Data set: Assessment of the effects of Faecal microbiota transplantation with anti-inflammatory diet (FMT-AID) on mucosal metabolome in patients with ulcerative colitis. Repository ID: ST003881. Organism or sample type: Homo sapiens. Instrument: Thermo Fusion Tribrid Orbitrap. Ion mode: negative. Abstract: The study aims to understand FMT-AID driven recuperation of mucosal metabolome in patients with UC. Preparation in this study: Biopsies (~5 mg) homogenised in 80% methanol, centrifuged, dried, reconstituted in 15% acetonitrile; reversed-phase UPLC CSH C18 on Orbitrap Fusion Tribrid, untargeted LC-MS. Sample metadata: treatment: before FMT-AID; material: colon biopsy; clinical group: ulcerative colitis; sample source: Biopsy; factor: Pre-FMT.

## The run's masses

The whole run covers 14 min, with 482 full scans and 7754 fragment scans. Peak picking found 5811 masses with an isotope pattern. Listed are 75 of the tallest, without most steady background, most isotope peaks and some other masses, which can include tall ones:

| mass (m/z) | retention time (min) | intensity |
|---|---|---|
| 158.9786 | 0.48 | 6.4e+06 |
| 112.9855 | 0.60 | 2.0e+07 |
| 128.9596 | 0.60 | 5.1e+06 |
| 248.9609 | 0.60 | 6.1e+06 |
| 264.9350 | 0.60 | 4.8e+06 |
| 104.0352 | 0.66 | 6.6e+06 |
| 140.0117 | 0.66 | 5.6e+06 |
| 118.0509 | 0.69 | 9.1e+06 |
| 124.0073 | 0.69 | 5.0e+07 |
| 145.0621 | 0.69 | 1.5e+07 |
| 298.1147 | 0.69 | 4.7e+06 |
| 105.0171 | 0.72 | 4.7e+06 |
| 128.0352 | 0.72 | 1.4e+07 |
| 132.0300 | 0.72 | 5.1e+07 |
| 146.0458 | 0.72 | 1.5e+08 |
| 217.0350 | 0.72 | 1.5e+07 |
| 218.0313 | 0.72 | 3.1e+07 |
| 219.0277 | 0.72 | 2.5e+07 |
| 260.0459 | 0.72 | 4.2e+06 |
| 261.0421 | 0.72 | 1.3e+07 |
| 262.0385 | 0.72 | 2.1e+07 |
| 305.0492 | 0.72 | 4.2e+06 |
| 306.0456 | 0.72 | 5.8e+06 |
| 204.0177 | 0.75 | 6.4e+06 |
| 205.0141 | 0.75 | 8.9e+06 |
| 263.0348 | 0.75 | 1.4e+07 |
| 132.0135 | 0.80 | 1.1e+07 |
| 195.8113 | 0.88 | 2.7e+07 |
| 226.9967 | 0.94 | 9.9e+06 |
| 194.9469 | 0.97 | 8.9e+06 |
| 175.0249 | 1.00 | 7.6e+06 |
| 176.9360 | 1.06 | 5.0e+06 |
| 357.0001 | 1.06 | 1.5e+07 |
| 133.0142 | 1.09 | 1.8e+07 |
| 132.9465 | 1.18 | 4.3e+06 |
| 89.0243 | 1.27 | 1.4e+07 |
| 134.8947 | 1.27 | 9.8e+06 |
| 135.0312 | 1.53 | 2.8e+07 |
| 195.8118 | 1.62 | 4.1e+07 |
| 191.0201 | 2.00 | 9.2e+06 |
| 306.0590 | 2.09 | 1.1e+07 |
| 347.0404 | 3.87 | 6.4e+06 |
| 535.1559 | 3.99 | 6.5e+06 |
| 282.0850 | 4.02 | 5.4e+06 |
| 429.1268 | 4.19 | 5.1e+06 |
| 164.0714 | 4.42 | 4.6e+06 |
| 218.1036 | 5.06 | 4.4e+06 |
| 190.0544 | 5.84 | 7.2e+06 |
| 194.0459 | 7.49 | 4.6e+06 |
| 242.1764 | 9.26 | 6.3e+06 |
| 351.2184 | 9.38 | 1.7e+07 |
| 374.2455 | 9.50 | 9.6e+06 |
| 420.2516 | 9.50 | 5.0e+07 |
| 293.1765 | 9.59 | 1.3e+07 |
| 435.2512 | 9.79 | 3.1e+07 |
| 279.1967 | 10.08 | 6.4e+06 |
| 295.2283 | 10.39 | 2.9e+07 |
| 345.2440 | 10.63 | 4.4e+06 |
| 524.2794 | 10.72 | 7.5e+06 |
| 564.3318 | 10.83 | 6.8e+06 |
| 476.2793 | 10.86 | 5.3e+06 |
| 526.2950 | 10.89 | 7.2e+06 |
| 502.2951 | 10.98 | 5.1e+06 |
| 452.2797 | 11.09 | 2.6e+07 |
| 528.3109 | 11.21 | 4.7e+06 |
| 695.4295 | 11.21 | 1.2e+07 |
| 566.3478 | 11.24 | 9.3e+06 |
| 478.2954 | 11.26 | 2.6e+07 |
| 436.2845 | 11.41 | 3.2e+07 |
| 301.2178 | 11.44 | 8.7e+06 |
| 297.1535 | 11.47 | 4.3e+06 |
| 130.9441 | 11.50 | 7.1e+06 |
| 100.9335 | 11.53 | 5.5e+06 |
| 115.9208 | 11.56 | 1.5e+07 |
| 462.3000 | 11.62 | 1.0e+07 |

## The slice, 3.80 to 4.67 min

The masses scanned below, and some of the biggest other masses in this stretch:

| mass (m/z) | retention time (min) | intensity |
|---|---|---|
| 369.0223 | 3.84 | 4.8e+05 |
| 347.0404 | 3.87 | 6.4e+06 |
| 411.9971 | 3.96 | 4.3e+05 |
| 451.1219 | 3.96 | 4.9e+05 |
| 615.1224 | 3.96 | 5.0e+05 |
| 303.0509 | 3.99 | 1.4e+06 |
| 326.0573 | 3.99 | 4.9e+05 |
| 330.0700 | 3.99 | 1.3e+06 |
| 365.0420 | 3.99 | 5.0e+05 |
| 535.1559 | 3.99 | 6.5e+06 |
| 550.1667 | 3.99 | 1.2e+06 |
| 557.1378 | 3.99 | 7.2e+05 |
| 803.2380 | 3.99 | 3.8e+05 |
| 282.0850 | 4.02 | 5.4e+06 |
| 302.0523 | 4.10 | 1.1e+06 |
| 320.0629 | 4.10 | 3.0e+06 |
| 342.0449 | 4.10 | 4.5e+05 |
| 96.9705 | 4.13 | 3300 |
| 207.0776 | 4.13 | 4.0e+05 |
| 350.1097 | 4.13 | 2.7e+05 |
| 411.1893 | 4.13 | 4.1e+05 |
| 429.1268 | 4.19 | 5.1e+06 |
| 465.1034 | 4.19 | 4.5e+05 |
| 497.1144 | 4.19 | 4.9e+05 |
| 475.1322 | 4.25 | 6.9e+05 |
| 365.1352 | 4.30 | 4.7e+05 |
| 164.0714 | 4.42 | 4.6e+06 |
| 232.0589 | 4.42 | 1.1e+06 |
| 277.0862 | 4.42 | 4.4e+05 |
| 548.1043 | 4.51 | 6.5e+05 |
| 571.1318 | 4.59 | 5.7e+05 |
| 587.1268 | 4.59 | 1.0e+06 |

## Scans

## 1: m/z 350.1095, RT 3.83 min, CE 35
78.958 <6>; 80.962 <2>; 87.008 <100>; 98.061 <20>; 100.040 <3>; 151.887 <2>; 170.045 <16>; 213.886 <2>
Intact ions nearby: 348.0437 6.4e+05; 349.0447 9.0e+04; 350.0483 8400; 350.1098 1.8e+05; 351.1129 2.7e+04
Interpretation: Ion C13H20NO10-, likely [M-H]- of C13H21NO10; structure open. (p = 0.94).
Chance of each structure for C13H21NO10 [M-H]-:
- N-Acetyl-9-O-acetylneuraminic acid, CC(=O)NC1C(O)CC(O)(C(=O)O)OC1C(O)C(O)COC(C)=O 47%
- 7-O-Acetyl-N-acetylneuraminic acid, CC(=O)NC1C(O)CC(O)(C(=O)O)OC1C(OC(C)=O)C(O)CO 10%
- CC(=O)NC(C(O)CC(=O)C(=O)O)C(O)C(O)C(O)COC(C)=O 5%
- CC(=O)NC1C(O)CC(O)(C(=O)O)OC1C(O)C(CO)OC(C)=O 4%
- CC(=O)NC1C(OC(C)=O)CC(O)(C(=O)O)OC1C(O)C(O)CO 3%
- not listed 31%
Peak assignments:
- 87.008 C3H3O3-
- 98.061 C5H8NO-
- 170.045 C7H8NO4-

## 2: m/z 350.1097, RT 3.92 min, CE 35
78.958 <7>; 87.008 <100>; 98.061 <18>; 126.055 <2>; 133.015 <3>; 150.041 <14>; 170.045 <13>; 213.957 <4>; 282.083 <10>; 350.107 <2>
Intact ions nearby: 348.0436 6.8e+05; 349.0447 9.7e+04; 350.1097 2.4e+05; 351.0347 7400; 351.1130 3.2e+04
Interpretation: Ion C13H20NO10-, likely [M-H]- of C13H21NO10; structure open. (p = 0.96).
Chance of each structure for C13H21NO10 [M-H]-:
- N-Acetyl-9-O-acetylneuraminic acid, CC(=O)NC1C(O)CC(O)(C(=O)O)OC1C(O)C(O)COC(C)=O 47%
- 7-O-Acetyl-N-acetylneuraminic acid, CC(=O)NC1C(O)CC(O)(C(=O)O)OC1C(OC(C)=O)C(O)CO 10%
- CC(=O)NC(C(O)CC(=O)C(=O)O)C(O)C(O)C(O)COC(C)=O 5%
- CC(=O)NC1C(O)CC(O)(C(=O)O)OC1C(O)C(CO)OC(C)=O 4%
- CC(=O)NC1C(OC(C)=O)CC(O)(C(=O)O)OC1C(O)C(O)CO 3%
- not listed 31%
Peak assignments:
- 87.008 C3H3O3-
- 98.061 C5H8NO-
- 170.045 C7H8NO4-
- 350.107 C13H20NO10- (precursor)

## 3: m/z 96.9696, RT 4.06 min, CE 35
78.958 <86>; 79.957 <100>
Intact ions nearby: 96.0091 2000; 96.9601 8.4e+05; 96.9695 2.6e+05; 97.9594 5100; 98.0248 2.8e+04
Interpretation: Composition H2O4P-; not identified further. May be an in-source fragment. The spectrum may be mixed.

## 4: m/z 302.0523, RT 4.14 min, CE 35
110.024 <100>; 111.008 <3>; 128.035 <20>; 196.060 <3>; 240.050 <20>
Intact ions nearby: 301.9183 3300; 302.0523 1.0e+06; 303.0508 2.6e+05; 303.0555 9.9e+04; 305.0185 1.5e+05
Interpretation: Ion C11H12NO9-, likely [M-H]- of C11H13NO9; structure open. (p = 0.98).
Chance of each structure for C11H13NO9 [M-H]-:
- O=C(O)CCC(C(=O)O)N1C(=O)CC(O)(CC(=O)O)C1=O 12%
- O=C(O)C=C(CC(=O)NC(CCC(=O)O)C(=O)O)C(=O)O (in silico) 11%
- not listed 77%
Peak assignments:
- 110.024 C5H4NO2-
- 128.035 C5H6NO3-
- 240.050 C10H10NO6- (CH2O3 lost)

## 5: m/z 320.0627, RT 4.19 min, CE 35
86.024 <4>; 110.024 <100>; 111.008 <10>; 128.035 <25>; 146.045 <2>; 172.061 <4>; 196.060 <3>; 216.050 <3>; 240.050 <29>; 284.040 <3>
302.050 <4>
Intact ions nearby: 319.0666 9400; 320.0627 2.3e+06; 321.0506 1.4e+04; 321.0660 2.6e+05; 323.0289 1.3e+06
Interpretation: Ion C11H14NO10-, likely [M-H]- of C11H15NO10; structure open. (p = 1.00).
Chance of each structure for C11H15NO10 [M-H]-:
- O=C(O)CCC(NC(=O)CC(O)(CC(=O)O)C(=O)O)C(=O)O 47%
- O=C(O)CCC(NC(=O)C(O)(CC(=O)O)CC(=O)O)C(=O)O 30%
- not listed 23%
Peak assignments:
- 86.024 C3H4NO2-
- 110.024 C5H4NO2-
- 111.008 C5H3O3-
- 128.035 C5H6NO3-
- 172.061 C7H10NO4-
- 240.050 C10H10NO6- (CH4O4 lost)
- 302.050 C11H12NO9- (H2O lost)

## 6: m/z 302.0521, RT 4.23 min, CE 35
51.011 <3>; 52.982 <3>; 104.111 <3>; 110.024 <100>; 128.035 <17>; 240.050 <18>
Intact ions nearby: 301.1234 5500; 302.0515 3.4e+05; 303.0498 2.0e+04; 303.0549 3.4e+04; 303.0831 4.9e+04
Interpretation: Elutes with scan 5, and the two masses fit one molecule, C11H15NO10, as [M-H]- there and [M-H-H2O]- here. That would make the ion C11H12NO9-.
Chance of each structure for C11H13NO9 [M-H]-:
- O=C(O)CCC(C(=O)O)N1C(=O)CC(O)(CC(=O)O)C1=O 12%
- O=C(O)C=C(CC(=O)NC(CCC(=O)O)C(=O)O)C(=O)O (in silico) 11%
- not listed 77%
Peak assignments:
- 110.024 C5H4NO2-
- 128.035 C5H6NO3-
- 240.050 C10H10NO6- (CH2O3 lost)

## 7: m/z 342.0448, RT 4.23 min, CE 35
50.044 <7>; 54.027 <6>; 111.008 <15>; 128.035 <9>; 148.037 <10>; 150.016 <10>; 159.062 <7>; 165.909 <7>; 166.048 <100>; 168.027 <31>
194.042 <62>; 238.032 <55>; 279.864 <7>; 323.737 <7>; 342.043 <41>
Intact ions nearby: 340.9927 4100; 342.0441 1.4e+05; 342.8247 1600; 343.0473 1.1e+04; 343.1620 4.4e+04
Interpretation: Appears at about the same time as scan 5, and together they fit one molecule, C11H15NO10, as [M-H]- there and [M+Na-2H]- here. So this ion is probably C11H13NNaO10-.
Peak assignments:
- 111.008 C5H3O3-
- 128.035 C5H6NO3-
- 148.037 C6H7NNaO2-
- 150.016 C5H5NNaO3-
- 166.048 C6H9NNaO3-
- 168.027 C5H7NNaO4-
- 194.042 C7H9NNaO4-
- 238.032 C8H9NNaO6-
- 342.043 C11H13NNaO10- (precursor)

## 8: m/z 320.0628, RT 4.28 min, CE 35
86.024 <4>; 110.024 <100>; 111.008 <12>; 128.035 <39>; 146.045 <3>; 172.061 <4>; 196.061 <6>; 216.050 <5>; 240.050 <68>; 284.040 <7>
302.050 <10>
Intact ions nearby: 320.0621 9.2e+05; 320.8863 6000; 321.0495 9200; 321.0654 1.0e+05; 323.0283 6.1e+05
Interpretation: Ion C11H14NO10-, likely [M-H]- of C11H15NO10; structure open. (p = 1.00). Class: Carboxylic acids and derivatives.
Chance of each structure for C11H15NO10 [M-H]-:
- O=C(O)CCC(NC(=O)CC(O)(CC(=O)O)C(=O)O)C(=O)O 47%
- O=C(O)CCC(NC(=O)C(O)(CC(=O)O)CC(=O)O)C(=O)O 30%
- not listed 23%
Peak assignments:
- 110.024 C5H4NO2-
- 111.008 C5H3O3-
- 128.035 C5H6NO3-
- 172.061 C7H10NO4-
- 196.061 C9H10NO4-
- 216.050 C8H10NO6-
- 240.050 C10H10NO6- (CH4O4 lost)
- 284.040 C11H10NO8- (2 H2O lost)
- 302.050 C11H12NO9- (H2O lost)

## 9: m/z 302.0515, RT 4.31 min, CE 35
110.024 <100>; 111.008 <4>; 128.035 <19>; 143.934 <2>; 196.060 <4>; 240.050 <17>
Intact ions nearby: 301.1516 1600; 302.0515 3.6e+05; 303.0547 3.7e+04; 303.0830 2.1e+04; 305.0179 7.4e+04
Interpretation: Comes out with scan 5, and the two masses fit one molecule, C11H15NO10, as [M-H]- there and [M-H-H2O]- here. That would make the ion C11H12NO9-.
Chance of each structure for C11H13NO9 [M-H]-:
- O=C(O)CCC(C(=O)O)N1C(=O)CC(O)(CC(=O)O)C1=O 12%
- O=C(O)C=C(CC(=O)NC(CCC(=O)O)C(=O)O)C(=O)O (in silico) 11%
- not listed 77%
Peak assignments:
- 110.024 C5H4NO2-
- 128.035 C5H6NO3-
- 196.060 C9H10NO4-
- 240.050 C10H10NO6- (CH2O3 lost)

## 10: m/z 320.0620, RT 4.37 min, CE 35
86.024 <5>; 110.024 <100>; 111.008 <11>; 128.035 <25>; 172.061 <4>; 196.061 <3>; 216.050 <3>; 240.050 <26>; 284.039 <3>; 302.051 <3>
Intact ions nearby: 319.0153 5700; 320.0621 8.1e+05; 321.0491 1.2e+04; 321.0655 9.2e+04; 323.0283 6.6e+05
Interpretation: Ion C11H14NO10-, likely [M-H]- of C11H15NO10; structure open. (p = 1.00).
Chance of each structure for C11H15NO10 [M-H]-:
- O=C(O)CCC(NC(=O)CC(O)(CC(=O)O)C(=O)O)C(=O)O 47%
- O=C(O)CCC(NC(=O)C(O)(CC(=O)O)CC(=O)O)C(=O)O 30%
- not listed 23%
Peak assignments:
- 86.024 C3H4NO2-
- 110.024 C5H4NO2-
- 111.008 C5H3O3-
- 128.035 C5H6NO3-
- 172.061 C7H10NO4-
- 240.050 C10H10NO6- (CH4O4 lost)

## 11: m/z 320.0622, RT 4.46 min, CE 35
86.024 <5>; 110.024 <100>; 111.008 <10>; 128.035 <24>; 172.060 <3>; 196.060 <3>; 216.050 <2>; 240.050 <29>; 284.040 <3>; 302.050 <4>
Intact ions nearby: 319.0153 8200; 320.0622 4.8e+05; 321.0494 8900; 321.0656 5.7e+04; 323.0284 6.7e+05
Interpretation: Ion C11H14NO10-, likely [M-H]- of C11H15NO10; structure open. (p = 1.00).
Chance of each structure for C11H15NO10 [M-H]-:
- O=C(O)CCC(NC(=O)CC(O)(CC(=O)O)C(=O)O)C(=O)O 47%
- O=C(O)CCC(NC(=O)C(O)(CC(=O)O)CC(=O)O)C(=O)O 30%
- not listed 23%
Peak assignments:
- 86.024 C3H4NO2-
- 110.024 C5H4NO2-
- 111.008 C5H3O3-
- 128.035 C5H6NO3-
- 240.050 C10H10NO6- (CH4O4 lost)

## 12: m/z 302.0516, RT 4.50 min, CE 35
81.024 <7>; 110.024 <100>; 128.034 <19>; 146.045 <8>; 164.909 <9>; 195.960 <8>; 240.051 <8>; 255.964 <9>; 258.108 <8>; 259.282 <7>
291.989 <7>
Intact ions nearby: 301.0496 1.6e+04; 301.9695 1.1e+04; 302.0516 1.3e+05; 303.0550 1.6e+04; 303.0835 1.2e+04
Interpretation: This mass peaks at the same time as that of scan 5, and together they fit one molecule, C11H15NO10, as [M-H]- there and [M-H-H2O]- here. The ion is then C11H12NO9-.
Chance of each structure for C11H13NO9 [M-H]-:
- O=C(O)CCC(C(=O)O)N1C(=O)CC(O)(CC(=O)O)C1=O 12%
- O=C(O)C=C(CC(=O)NC(CCC(=O)O)C(=O)O)C(=O)O (in silico) 11%
- not listed 77%
Peak assignments:
- 110.024 C5H4NO2-
- 128.034 C5H6NO3-
- 146.045 C5H8NO4-
- 240.051 C10H10NO6- (CH2O3 lost)

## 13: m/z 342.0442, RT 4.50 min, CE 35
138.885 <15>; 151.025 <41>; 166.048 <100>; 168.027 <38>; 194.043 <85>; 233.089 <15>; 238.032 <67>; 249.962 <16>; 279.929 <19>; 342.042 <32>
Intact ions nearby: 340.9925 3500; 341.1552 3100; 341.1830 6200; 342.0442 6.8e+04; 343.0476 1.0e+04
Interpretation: This mass peaks at the same time as that of scan 5, and together they fit one molecule, C11H15NO10, as [M-H]- there and [M+Na-2H]- here. That would make the ion C11H13NNaO10-.
Peak assignments:
- 166.048 C6H9NNaO3-
- 168.027 C5H7NNaO4-
- 194.043 C7H9NNaO4-
- 238.032 C8H9NNaO6-
- 342.042 C11H13NNaO10- (precursor)

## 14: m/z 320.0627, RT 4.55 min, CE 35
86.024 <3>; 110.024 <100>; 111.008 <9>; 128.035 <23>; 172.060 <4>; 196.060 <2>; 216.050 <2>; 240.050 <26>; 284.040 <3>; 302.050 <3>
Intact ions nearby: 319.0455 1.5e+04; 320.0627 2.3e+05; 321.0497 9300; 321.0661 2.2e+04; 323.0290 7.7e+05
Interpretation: Ion C11H14NO10-, likely [M-H]- of C11H15NO10; structure open. (p = 1.00).
Chance of each structure for C11H15NO10 [M-H]-:
- O=C(O)CCC(NC(=O)CC(O)(CC(=O)O)C(=O)O)C(=O)O 47%
- O=C(O)CCC(NC(=O)C(O)(CC(=O)O)CC(=O)O)C(=O)O 30%
- not listed 23%
Peak assignments:
- 110.024 C5H4NO2-
- 111.008 C5H3O3-
- 128.035 C5H6NO3-
- 172.060 C7H10NO4-
- 240.050 C10H10NO6- (CH4O4 lost)

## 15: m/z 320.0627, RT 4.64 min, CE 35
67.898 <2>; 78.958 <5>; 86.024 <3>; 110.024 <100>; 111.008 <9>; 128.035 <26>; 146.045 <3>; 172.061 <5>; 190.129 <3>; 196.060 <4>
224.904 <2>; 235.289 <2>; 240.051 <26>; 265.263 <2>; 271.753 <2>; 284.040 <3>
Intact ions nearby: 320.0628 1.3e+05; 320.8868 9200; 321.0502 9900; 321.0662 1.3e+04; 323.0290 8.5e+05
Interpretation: Ion C11H14NO10-, likely [M-H]- of C11H15NO10; structure open. (p = 0.99).
Chance of each structure for C11H15NO10 [M-H]-:
- O=C(O)CCC(NC(=O)CC(O)(CC(=O)O)C(=O)O)C(=O)O 47%
- O=C(O)CCC(NC(=O)C(O)(CC(=O)O)CC(=O)O)C(=O)O 30%
- not listed 23%
Peak assignments:
- 110.024 C5H4NO2-
- 111.008 C5H3O3-
- 128.035 C5H6NO3-
- 172.061 C7H10NO4-
- 240.051 C10H10NO6- (CH4O4 lost)

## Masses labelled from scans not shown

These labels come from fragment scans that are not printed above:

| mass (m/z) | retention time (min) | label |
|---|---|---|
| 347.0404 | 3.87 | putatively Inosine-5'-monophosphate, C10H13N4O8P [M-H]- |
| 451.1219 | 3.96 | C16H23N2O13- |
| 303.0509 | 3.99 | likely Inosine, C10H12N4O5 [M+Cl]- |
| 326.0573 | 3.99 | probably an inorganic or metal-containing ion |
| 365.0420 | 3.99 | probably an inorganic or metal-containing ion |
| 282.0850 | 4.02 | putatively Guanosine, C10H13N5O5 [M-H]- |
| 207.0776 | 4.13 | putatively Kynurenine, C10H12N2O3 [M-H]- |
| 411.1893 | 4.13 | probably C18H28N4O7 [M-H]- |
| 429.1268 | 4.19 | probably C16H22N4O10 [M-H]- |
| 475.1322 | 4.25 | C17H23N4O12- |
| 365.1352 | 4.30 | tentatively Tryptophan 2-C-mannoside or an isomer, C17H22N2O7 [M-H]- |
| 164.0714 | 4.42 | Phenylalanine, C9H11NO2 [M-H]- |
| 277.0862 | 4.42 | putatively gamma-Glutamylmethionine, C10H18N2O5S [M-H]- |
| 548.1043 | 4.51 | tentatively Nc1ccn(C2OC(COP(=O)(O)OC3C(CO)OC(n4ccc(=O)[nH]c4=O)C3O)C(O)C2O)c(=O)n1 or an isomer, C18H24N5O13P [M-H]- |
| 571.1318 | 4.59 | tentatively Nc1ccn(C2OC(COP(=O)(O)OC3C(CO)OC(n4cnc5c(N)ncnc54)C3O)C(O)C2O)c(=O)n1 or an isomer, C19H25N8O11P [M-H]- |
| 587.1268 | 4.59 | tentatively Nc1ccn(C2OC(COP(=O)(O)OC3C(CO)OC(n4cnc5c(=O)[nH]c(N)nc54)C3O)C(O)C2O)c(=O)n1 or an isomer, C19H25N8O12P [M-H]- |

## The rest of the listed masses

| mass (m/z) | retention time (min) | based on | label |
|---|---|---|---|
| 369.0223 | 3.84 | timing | probably [M+Na-2H]- of the molecule that gives 347.0404 (putatively Inosine-5'-monophosphate) |
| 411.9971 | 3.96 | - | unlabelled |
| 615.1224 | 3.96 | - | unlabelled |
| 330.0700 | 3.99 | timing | probably [M+NO3]- of the molecule that gives 303.0509 (likely Inosine) |
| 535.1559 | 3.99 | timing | probably [2M-H]- of the molecule that gives 303.0509 (likely Inosine) |
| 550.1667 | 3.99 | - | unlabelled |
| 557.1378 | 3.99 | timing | probably [2M+Na-2H]- of the molecule that gives 303.0509 (likely Inosine) |
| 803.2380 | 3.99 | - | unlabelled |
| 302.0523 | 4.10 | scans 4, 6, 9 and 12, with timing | probably [M-H-H2O]- of the molecule that gives 320.0629 (C11H15NO10) |
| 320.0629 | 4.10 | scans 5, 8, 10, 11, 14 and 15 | probably C11H15NO10 [M-H]- |
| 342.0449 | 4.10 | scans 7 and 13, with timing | probably [M+Na-2H]- of the molecule that gives 320.0629 (C11H15NO10) |
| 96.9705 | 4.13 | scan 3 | probably H2O4P- (the spectrum may be mixed) |
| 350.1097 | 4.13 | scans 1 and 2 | probably C13H21NO10 [M-H]- |
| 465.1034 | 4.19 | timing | probably [M+Cl]- of the molecule that gives 429.1268 (C16H22N4O10) |
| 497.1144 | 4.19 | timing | probably [M-H+HCOONa]- of the molecule that gives 429.1268 (C16H22N4O10) |
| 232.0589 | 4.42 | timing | probably [M-H+HCOONa]- of the molecule that gives 164.0714 (Phenylalanine) |

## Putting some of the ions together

- At 3.87 min, 2 masses probably come from one molecule, putatively Inosine-5'-monophosphate (C10H13N4O8P): 347.0404 [M-H]- and 369.0223 [M+Na-2H]-.
- At 3.99 min, 4 masses probably come from one molecule, likely Inosine (C10H12N4O5): 303.0509 [M+Cl]-, 330.0700 [M+NO3]-, 535.1559 [2M-H]- and 557.1378 [2M+Na-2H]-.
- At 4.10 min, 3 masses probably come from one molecule, C11H15NO10: 320.0629 [M-H]-, 342.0449 [M+Na-2H]- and 302.0523 [M-H-H2O]-.
- At 4.19 min, 3 masses probably come from one molecule, C16H22N4O10: 429.1268 [M-H]-, 465.1034 [M+Cl]- and 497.1144 [M-H+HCOONa]-.
- At 4.42 min, 2 masses probably come from one molecule, Phenylalanine (C9H11NO2): 164.0714 [M-H]- and 232.0589 [M-H+HCOONa]-.